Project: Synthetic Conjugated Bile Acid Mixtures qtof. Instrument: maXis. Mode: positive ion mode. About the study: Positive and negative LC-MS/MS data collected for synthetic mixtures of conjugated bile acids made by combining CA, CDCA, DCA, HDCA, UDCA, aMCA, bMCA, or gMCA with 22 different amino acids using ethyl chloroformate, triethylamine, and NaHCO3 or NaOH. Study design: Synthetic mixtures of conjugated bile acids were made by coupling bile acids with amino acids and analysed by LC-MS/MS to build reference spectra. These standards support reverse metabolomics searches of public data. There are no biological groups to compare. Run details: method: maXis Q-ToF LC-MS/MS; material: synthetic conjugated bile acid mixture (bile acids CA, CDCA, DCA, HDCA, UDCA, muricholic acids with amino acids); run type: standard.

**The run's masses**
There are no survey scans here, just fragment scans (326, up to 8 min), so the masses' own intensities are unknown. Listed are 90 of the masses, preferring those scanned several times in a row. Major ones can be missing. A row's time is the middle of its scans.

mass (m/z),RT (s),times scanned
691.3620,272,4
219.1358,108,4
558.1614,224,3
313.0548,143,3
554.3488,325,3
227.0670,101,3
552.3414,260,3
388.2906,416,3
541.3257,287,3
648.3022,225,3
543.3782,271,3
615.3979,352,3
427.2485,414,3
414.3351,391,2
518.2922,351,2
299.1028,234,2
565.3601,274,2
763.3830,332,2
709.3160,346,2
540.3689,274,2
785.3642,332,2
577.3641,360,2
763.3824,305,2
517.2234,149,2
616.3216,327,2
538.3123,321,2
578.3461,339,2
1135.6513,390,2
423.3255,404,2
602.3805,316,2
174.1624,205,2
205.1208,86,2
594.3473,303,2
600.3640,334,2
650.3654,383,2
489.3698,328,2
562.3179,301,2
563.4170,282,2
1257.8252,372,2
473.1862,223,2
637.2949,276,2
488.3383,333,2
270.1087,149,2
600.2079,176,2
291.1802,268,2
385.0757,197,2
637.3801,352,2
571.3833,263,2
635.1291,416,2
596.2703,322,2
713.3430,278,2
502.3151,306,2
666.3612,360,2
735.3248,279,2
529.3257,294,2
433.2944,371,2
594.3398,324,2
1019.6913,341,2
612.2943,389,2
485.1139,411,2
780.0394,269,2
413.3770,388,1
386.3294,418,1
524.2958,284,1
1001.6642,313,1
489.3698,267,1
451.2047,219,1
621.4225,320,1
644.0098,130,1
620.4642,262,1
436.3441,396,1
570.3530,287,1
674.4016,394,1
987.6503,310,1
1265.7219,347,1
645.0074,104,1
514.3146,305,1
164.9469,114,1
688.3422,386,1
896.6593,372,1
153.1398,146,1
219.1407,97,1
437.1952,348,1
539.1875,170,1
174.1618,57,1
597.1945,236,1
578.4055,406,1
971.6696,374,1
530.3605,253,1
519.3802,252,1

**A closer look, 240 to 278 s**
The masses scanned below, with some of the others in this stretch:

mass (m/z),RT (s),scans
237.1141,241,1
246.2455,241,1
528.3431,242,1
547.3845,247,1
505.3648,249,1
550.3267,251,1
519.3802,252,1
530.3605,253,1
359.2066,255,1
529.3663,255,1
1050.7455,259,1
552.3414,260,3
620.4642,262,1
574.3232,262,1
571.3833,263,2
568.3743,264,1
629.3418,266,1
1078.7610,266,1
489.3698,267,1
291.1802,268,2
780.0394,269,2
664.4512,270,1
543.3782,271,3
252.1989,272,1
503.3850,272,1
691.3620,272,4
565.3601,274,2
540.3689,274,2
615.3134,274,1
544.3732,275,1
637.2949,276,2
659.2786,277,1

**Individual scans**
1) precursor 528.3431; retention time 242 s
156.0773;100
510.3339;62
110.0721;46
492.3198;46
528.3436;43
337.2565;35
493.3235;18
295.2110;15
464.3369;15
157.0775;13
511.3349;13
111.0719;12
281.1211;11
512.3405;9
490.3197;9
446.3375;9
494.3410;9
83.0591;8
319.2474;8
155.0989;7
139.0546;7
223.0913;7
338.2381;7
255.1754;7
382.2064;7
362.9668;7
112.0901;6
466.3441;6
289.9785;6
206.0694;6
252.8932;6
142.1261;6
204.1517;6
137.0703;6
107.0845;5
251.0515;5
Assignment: The ion is C30H46N3O5+.
Possible structures (probability):
His-CA, CC(CCC(=O)NC(Cc1cnc[nH]1)C(=O)O)C1CCC2C3C(O)CC4CC(O)CCC4(C)C3CC(O)C12C as [M+H-H2O]+ (0.20)
CC(CCC(=O)NC(Cc1cnc[nH]1)C(=O)O)C1CCC2C3C(O)CC4CC(=O)CCC4(C)C3CCC12C as [M+H]+ (in silico) (0.04)
CC(CCC(=O)NC(Cc1c[nH]cn1)C(=O)O)C1CCC2C3CCC4CC(=O)CCC4(C)C3CC(O)C12C as [M+H]+ (in silico) (0.04)
something else (0.72)
Peak formulas, by exact mass:
528.3436 C30H46N3O5+ (precursor)
510.3339 C30H44N3O4+ loss of H2O
492.3198 C30H42N3O3+ loss of 2 H2O
466.3441 C29H44N3O2+ loss of CH2O3
446.3375 C26H44N3O3+ loss of C4H2O2
382.2064 C23H28NO4+
337.2565 C24H33O+
255.1754 C18H23O+
204.1517 C12H18N3+
157.0775 C10H9N2+
156.0773 C6H10N3O2+
139.0546 C11H7+
137.0703 C7H9N2O+
110.0721 C5H8N3+
107.0845 C8H11+
83.0591 C4H7N2+

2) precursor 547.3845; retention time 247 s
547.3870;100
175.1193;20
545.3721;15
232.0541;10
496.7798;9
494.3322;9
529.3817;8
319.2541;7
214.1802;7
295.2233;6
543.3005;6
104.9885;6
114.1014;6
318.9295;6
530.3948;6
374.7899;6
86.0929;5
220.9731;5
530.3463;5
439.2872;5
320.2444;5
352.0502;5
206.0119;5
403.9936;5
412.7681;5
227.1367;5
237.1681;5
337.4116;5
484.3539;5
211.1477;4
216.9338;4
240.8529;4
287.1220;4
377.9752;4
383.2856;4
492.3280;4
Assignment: Ion C30H51N4O5+, likely [M+H]+ of C30H50N4O5; structure open. A better scan would help confirm this.
Possible structures for C30H50N4O5 [M+H]+ (probability):
7-oxoaspartylolithocholic acid, CC(CCC(=O)NC(CCCNC(=N)N)C(=O)O)C1CCC2C3C(=O)CC4CC(O)CCC4(C)C3CCC12C (0.20)
CC(CCC(=O)NC(CCCNC(=N)N)C(=O)O)C1CCC2C3CC(=O)C4CC(O)CCC4(C)C3CCC12C (in silico) (0.03)
something else (0.77)
Peak formulas, by exact mass:
547.3870 C30H51N4O5+ (precursor)
529.3817 C30H49N4O4+ loss of H2O
484.3539 C29H46N3O3+ loss of CH5NO2
439.2872 C28H39O4+
320.2444 C16H34NO5+
319.2541 C18H31N4O+
295.2233 C13H31N2O5+
287.1220 C19H15N2O+
227.1367 C6H19N4O5+
214.1802 C12H24NO2+
175.1193 C6H15N4O2+
114.1014 C5H12N3+

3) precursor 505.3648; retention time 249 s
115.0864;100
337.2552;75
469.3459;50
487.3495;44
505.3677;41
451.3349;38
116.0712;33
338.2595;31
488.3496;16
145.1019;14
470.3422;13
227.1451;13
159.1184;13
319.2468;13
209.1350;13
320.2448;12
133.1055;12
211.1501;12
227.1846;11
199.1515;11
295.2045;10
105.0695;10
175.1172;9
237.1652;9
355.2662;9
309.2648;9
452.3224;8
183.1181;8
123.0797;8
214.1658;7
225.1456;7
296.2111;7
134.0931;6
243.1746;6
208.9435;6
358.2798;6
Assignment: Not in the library, but it fragments like Ornithine-DCA (CC(CCC(=O)NC(CCCN)C(=O)O)C1CCC2C3CCC4CC(O)CCC4(C)C3CC(O)C12C) offset by -2.0157 = -H2. That gives C29H48N2O5 ([M+H]+). Likely change: two fewer hydrogens (one more ring or double bond). The scaffold is a hypothesis.
Peak formulas, by exact mass:
505.3677 C29H49N2O5+ (precursor)
469.3459 C29H45N2O3+ loss of 2 H2O
451.3349 C29H43N2O2+ loss of 3 H2O
320.2448 C16H34NO5+
319.2468 C17H35O5+
295.2045 C16H27N2O3+
237.1652 C18H21+
227.1451 C16H19O+
211.1501 C16H19+
209.1350 C16H17+
199.1515 C15H19+
183.1181 C14H15+
159.1184 C12H15+
145.1019 C11H13+
123.0797 C8H11O+
116.0712 C5H10NO2+
115.0864 C5H11N2O+
105.0695 C8H9+

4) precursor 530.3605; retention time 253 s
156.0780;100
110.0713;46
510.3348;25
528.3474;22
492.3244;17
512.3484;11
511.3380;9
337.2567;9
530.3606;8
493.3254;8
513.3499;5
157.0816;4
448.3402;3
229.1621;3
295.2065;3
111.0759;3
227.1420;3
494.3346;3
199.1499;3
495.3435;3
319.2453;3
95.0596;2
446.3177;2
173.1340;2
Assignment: The ion is C30H48N3O5+.
Peak formulas, by exact mass:
530.3606 C30H48N3O5+ (precursor)
512.3484 C30H46N3O4+ loss of H2O
337.2567 C24H33O+
156.0780 C6H10N3O2+
110.0713 C5H8N3+

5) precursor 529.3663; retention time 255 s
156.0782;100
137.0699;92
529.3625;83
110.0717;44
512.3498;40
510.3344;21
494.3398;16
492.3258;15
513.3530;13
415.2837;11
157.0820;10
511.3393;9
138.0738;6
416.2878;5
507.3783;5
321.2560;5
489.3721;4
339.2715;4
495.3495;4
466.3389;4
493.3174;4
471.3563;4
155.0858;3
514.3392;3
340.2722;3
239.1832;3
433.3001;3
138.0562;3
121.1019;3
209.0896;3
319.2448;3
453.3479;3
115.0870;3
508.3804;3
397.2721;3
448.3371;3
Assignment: Ion C29H50N2NaO5+, likely [M+Na]+ of C29H50N2O5; structure open.
Peak formulas, by exact mass:
529.3625 C29H50N2NaO5+ (precursor)
156.0782 C9H11NNa+

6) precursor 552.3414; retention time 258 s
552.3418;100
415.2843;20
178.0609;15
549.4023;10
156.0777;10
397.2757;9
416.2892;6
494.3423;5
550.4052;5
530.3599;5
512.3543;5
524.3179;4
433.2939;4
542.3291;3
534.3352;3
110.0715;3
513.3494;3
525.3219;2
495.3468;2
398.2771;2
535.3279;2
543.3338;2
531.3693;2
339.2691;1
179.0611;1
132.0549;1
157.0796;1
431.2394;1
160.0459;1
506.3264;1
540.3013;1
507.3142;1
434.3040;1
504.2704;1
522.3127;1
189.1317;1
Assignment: [M+Na]+ of C30H47N3O5: His-CDCA, CC(CCC(=O)NC(Cc1cnc[nH]1)C(=O)O)C1CCC2C3C(O)CC4CC(O)CCC4(C)C3CCC12C, or an isomer much like it. Class: Steroids and steroid derivatives.
Peak formulas, by exact mass:
552.3418 C30H47N3NaO5+ (precursor)
534.3352 C30H45N3NaO4+ loss of H2O
524.3179 C28H43N3NaO5+ loss of C2H4
110.0715 C5H8N3+

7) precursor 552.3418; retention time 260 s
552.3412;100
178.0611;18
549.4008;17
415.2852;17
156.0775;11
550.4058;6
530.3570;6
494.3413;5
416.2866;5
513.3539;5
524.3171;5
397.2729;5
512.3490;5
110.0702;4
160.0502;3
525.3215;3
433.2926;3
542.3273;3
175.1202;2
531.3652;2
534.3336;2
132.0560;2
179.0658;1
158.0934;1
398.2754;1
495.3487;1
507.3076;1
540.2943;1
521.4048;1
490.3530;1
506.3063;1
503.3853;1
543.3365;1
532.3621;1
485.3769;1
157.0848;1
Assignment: [M+Na]+ of C30H47N3O5: His-CDCA, CC(CCC(=O)NC(Cc1cnc[nH]1)C(=O)O)C1CCC2C3C(O)CC4CC(O)CCC4(C)C3CCC12C, or an isomer much like it.
Peak formulas, by exact mass:
552.3412 C30H47N3NaO5+ (precursor)
534.3336 C30H45N3NaO4+ loss of H2O
524.3171 C28H43N3NaO5+ loss of C2H4
506.3063 C28H41N3NaO4+ loss of C2H6O
175.1202 C9H16N2Na+
157.0848 C6H14NaO3+
132.0560 C7H6N3+

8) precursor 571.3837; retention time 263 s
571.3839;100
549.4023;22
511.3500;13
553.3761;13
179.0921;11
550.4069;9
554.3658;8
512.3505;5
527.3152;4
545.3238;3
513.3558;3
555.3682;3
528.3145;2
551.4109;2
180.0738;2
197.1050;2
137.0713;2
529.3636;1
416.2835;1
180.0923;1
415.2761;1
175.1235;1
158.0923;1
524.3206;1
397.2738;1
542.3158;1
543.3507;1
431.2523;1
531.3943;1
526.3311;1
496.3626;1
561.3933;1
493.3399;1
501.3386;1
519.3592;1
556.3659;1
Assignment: The ion is C30H52N4NaO5+.
Peak formulas, by exact mass:
571.3839 C30H52N4NaO5+ (precursor)
554.3658 C30H49N3NaO5+ loss of NH3
553.3761 C30H50N4NaO4+ loss of H2O
543.3507 C28H48N4NaO5+ loss of C2H4
529.3636 C29H50N2NaO5+ loss of CH2N2
511.3500 C29H48N2NaO4+ loss of CH4N2O
180.0738 C6H11N3NaO2+
137.0713 C7H9N2O+

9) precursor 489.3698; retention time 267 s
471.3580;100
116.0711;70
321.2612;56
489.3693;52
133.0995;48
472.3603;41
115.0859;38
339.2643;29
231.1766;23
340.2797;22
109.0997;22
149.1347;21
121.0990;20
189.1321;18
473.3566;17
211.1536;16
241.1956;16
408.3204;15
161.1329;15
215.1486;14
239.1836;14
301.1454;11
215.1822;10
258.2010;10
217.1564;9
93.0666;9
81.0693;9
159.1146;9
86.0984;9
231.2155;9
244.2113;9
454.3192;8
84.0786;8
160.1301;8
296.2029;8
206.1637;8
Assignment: The ion is C29H49N2O4+.
Peak formulas, by exact mass:
489.3693 C29H49N2O4+ (precursor)
471.3580 C29H47N2O3+ loss of H2O
339.2643 C19H35N2O3+
241.1956 C18H25+
239.1836 C18H23+
231.1766 C16H23O+
217.1564 C10H21N2O3+
215.1822 C16H23+
161.1329 C12H17+
159.1146 C7H15N2O2+
149.1347 C11H17+
133.0995 C5H13N2O2+
121.0990 C4H13N2O2+
116.0711 C5H10NO2+
115.0859 C5H11N2O+
93.0666 C2H9N2O2+
86.0984 C5H12N+
81.0693 C6H9+

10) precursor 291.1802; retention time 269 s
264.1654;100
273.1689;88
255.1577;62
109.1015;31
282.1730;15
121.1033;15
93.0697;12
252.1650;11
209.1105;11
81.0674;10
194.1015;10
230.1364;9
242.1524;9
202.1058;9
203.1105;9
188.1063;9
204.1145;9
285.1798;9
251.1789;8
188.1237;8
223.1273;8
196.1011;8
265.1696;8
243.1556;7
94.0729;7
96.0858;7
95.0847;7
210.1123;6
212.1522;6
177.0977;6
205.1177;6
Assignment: Precursor loses H2O to 273.1689, 2 H2O to 255.1577. Low-mass fragments fit 121.1033 C9H13+. No formula scored well. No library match.

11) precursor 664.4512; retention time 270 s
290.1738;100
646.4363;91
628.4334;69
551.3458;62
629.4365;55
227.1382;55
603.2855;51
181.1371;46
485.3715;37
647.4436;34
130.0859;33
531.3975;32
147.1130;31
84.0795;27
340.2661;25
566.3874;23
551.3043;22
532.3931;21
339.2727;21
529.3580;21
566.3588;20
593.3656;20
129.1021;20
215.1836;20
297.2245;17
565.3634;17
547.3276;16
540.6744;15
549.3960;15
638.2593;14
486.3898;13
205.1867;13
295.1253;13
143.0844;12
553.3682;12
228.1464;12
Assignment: Precursor loses 2 H2O to 628.4334. Low-mass fragments fit 84.0795 C5H10N+. No formula scored well. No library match.

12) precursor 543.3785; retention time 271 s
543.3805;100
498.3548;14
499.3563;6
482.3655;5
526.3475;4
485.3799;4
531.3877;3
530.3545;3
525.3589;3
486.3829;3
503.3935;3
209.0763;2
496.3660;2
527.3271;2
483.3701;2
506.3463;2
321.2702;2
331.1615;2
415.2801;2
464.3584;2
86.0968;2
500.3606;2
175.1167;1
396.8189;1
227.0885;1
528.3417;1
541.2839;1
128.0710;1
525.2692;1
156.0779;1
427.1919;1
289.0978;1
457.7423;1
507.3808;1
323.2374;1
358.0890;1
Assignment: Tentatively CC(CCC(=O)NCCCCC(N)C(=O)O)C1CCC2C3CCC4CC(O)CCC4(C)C3CC(O)C12C or a related isomer (C30H52N2O5, [M+Na]+).
Possible structures for C30H52N2O5 [M+Na]+ (probability):
CC(CCC(=O)NCCCCC(N)C(=O)O)C1CCC2C3CCC4CC(O)CCC4(C)C3CC(O)C12C (0.15)
Lys-DCA, CC(CCC(=O)NC(CCCCN)C(=O)O)C1CCC2C3CCC4CC(O)CCC4(C)C3CC(O)C12C (0.07)
Lys-CDCA, CC(CCC(=O)NC(CCCCN)C(=O)O)C1CCC2C3C(O)CC4CC(O)CCC4(C)C3CCC12C (0.04)
something else (0.74)
Peak formulas, by exact mass:
543.3805 C30H52N2NaO5+ (precursor)
526.3475 C30H49NNaO5+ loss of NH3
498.3548 C29H49NNaO4+ loss of CH3NO
482.3655 C29H49NNaO3+ loss of CH3NO2
415.2801 C24H40NaO4+
331.1615 C16H24N2NaO4+
156.0779 C9H11NNa+
128.0710 C6H10NO2+
86.0968 C5H12N+

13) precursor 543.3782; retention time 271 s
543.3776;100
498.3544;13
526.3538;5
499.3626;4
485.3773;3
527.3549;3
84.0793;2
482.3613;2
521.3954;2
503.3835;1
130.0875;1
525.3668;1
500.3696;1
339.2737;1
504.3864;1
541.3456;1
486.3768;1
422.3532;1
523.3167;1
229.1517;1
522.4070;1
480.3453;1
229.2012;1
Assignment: Ion C30H52N2NaO5+, likely [M+Na]+ of C30H52N2O5; structure open.
Possible structures for C30H52N2O5 [M+Na]+ (probability):
CC(CCC(=O)NCCCCC(N)C(=O)O)C1CCC2C3CCC4CC(O)CCC4(C)C3CC(O)C12C (0.21)
Lys-CDCA, CC(CCC(=O)NC(CCCCN)C(=O)O)C1CCC2C3C(O)CC4CC(O)CCC4(C)C3CCC12C (0.17)
Lys-DCA, CC(CCC(=O)NC(CCCCN)C(=O)O)C1CCC2C3CCC4CC(O)CCC4(C)C3CC(O)C12C (0.11)
something else (0.51)
Peak formulas, by exact mass:
543.3776 C30H52N2NaO5+ (precursor)
527.3549 C29H48N2NaO5+ loss of CH4
526.3538 C30H49NNaO5+ loss of NH3
525.3668 C30H50N2NaO4+ loss of H2O
500.3696 C29H51NNaO4+ loss of HNCO
498.3544 C29H49NNaO4+ loss of CH3NO
482.3613 C29H49NNaO3+ loss of CH3NO2
480.3453 C29H47NNaO3+ loss of CH5NO2
339.2737 C24H35O+
229.1517 C9H22N2NaO3+
130.0875 C6H12NO2+

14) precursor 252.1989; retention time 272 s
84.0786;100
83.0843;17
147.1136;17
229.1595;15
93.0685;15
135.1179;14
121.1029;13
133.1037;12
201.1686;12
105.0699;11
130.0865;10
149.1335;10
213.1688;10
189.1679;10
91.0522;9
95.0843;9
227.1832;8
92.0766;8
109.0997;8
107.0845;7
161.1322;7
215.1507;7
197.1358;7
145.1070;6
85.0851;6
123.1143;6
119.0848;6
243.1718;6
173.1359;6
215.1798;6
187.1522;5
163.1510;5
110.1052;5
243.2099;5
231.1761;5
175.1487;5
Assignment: Low-mass fragments fit 121.1029 C9H13+. No formula scored well. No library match.

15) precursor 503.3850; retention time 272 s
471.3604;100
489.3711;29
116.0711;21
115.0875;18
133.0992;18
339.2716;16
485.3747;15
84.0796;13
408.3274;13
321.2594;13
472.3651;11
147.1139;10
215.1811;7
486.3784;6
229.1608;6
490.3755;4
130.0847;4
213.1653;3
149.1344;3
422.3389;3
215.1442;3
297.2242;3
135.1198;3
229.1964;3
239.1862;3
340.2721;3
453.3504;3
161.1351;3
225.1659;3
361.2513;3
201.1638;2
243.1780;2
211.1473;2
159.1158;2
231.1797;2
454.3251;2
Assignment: The ion is C30H51N2O4+.
Peak formulas, by exact mass:
489.3711 C29H49N2O4+ loss of CH2
485.3747 C30H49N2O3+ loss of H2O
471.3604 C29H47N2O3+ loss of CH4O
408.3274 C28H42NO+
339.2716 C24H35O+
229.1608 C16H21O+
215.1811 C16H23+
147.1139 C6H15N2O2+
133.0992 C5H13N2O2+
116.0711 C5H10NO2+
115.0875 C5H11N2O+
84.0796 C5H10N+

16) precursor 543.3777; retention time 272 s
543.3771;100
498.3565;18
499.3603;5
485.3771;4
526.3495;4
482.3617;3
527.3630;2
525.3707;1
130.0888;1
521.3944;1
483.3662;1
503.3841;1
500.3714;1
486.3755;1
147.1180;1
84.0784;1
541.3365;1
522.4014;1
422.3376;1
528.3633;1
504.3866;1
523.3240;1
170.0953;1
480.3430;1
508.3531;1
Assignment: Ion C30H52N2NaO5+, likely [M+Na]+ of C30H52N2O5; structure open. Class: Steroids and steroid derivatives.
Possible structures for C30H52N2O5 [M+Na]+ (probability):
CC(CCC(=O)NCCCCC(N)C(=O)O)C1CCC2C3CCC4CC(O)CCC4(C)C3CC(O)C12C (0.21)
Lys-CDCA, CC(CCC(=O)NC(CCCCN)C(=O)O)C1CCC2C3C(O)CC4CC(O)CCC4(C)C3CCC12C (0.17)
Lys-DCA, CC(CCC(=O)NC(CCCCN)C(=O)O)C1CCC2C3CCC4CC(O)CCC4(C)C3CC(O)C12C (0.11)
something else (0.51)
Peak formulas, by exact mass:
543.3771 C30H52N2NaO5+ (precursor)
526.3495 C30H49NNaO5+ loss of NH3
525.3707 C30H50N2NaO4+ loss of H2O
500.3714 C29H51NNaO4+ loss of HNCO
498.3565 C29H49NNaO4+ loss of CH3NO
482.3617 C29H49NNaO3+ loss of CH3NO2
147.1180 C11H15+
130.0888 C6H12NO2+

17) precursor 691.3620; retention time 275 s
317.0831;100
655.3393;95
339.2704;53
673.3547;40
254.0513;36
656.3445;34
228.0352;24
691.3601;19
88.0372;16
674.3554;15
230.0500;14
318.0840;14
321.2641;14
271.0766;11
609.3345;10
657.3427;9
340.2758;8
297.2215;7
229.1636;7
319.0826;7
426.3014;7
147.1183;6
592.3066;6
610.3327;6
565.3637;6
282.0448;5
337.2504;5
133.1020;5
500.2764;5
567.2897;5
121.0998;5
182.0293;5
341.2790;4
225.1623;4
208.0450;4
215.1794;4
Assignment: Precursor loses H2O to 673.3547, 2 H2O to 655.3393. No formula scored well. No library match.

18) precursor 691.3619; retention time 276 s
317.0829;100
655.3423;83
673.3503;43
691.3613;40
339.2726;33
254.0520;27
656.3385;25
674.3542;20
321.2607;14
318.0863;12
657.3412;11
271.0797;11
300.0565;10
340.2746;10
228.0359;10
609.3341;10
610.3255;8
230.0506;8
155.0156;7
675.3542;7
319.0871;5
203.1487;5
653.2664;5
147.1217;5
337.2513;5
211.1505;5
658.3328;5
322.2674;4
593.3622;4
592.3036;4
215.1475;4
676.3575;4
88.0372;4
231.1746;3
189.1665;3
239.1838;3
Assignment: Precursor loses H2O to 673.3503, 2 H2O to 655.3423. Candidate ion formulas, none certain: C39H51N2O9+, score 0.21. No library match.

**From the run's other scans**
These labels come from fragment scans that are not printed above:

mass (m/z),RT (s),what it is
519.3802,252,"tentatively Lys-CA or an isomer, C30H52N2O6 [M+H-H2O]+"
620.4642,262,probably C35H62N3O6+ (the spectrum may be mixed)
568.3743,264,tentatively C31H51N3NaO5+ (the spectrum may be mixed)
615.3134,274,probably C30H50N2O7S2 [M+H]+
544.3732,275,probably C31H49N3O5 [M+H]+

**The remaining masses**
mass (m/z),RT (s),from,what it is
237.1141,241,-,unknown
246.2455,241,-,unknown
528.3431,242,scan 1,C30H46N3O5+
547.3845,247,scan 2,probably C30H50N4O5 [M+H]+
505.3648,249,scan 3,probably C29H48N2O5 [M+H]+
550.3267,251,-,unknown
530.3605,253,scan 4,C30H48N3O5+
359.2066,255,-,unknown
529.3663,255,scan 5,probably C29H50N2O5 [M+Na]+
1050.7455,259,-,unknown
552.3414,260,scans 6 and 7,"His-CDCA or an isomer, C30H47N3O5 [M+Na]+"
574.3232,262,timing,probably [M+2Na-H]+ of the molecule that gives 552.3414 (His-CDCA or an isomer)
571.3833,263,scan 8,C30H52N4NaO5+
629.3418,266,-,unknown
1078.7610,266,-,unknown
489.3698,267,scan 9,C29H49N2O4+
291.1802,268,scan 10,unknown
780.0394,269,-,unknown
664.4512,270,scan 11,unknown
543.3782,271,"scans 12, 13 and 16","tentatively CC(CCC(=O)NCCCCC(N)C(=O)O)C1CCC2C3CCC4CC(O)CCC4(C)C3CC(O)C12C or an isomer, C30H52N2O5 [M+Na]+"
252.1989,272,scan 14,unknown
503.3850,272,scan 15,C30H51N2O4+
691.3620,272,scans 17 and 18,unknown
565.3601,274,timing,probably [M+2Na-H]+ of the molecule that gives 543.3782 (C30H52N2O5)
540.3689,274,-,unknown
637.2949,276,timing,probably [M+Na]+ of the molecule that gives 615.3134 (C30H50N2O7S2)
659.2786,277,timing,probably [M+2Na-H]+ of the molecule that gives 615.3134 (C30H50N2O7S2)

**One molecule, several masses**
- At 260 s, 2 masses probably come from one molecule, His-CDCA or an isomer (C30H47N3O5): 552.3414 [M+Na]+ and 574.3232 [M+2Na-H]+.
- At 271 s, 2 masses probably come from one molecule, tentatively CC(CCC(=O)NCCCCC(N)C(=O)O)C1CCC2C3CCC4CC(O)CCC4(C)C3CC(O)C12C or an isomer (C30H52N2O5): 543.3782 [M+Na]+ and 565.3601 [M+2Na-H]+.
- At 274 s, 3 masses probably come from one molecule, C30H50N2O7S2: 615.3134 [M+H]+, 637.2949 [M+Na]+ and 659.2786 [M+2Na-H]+.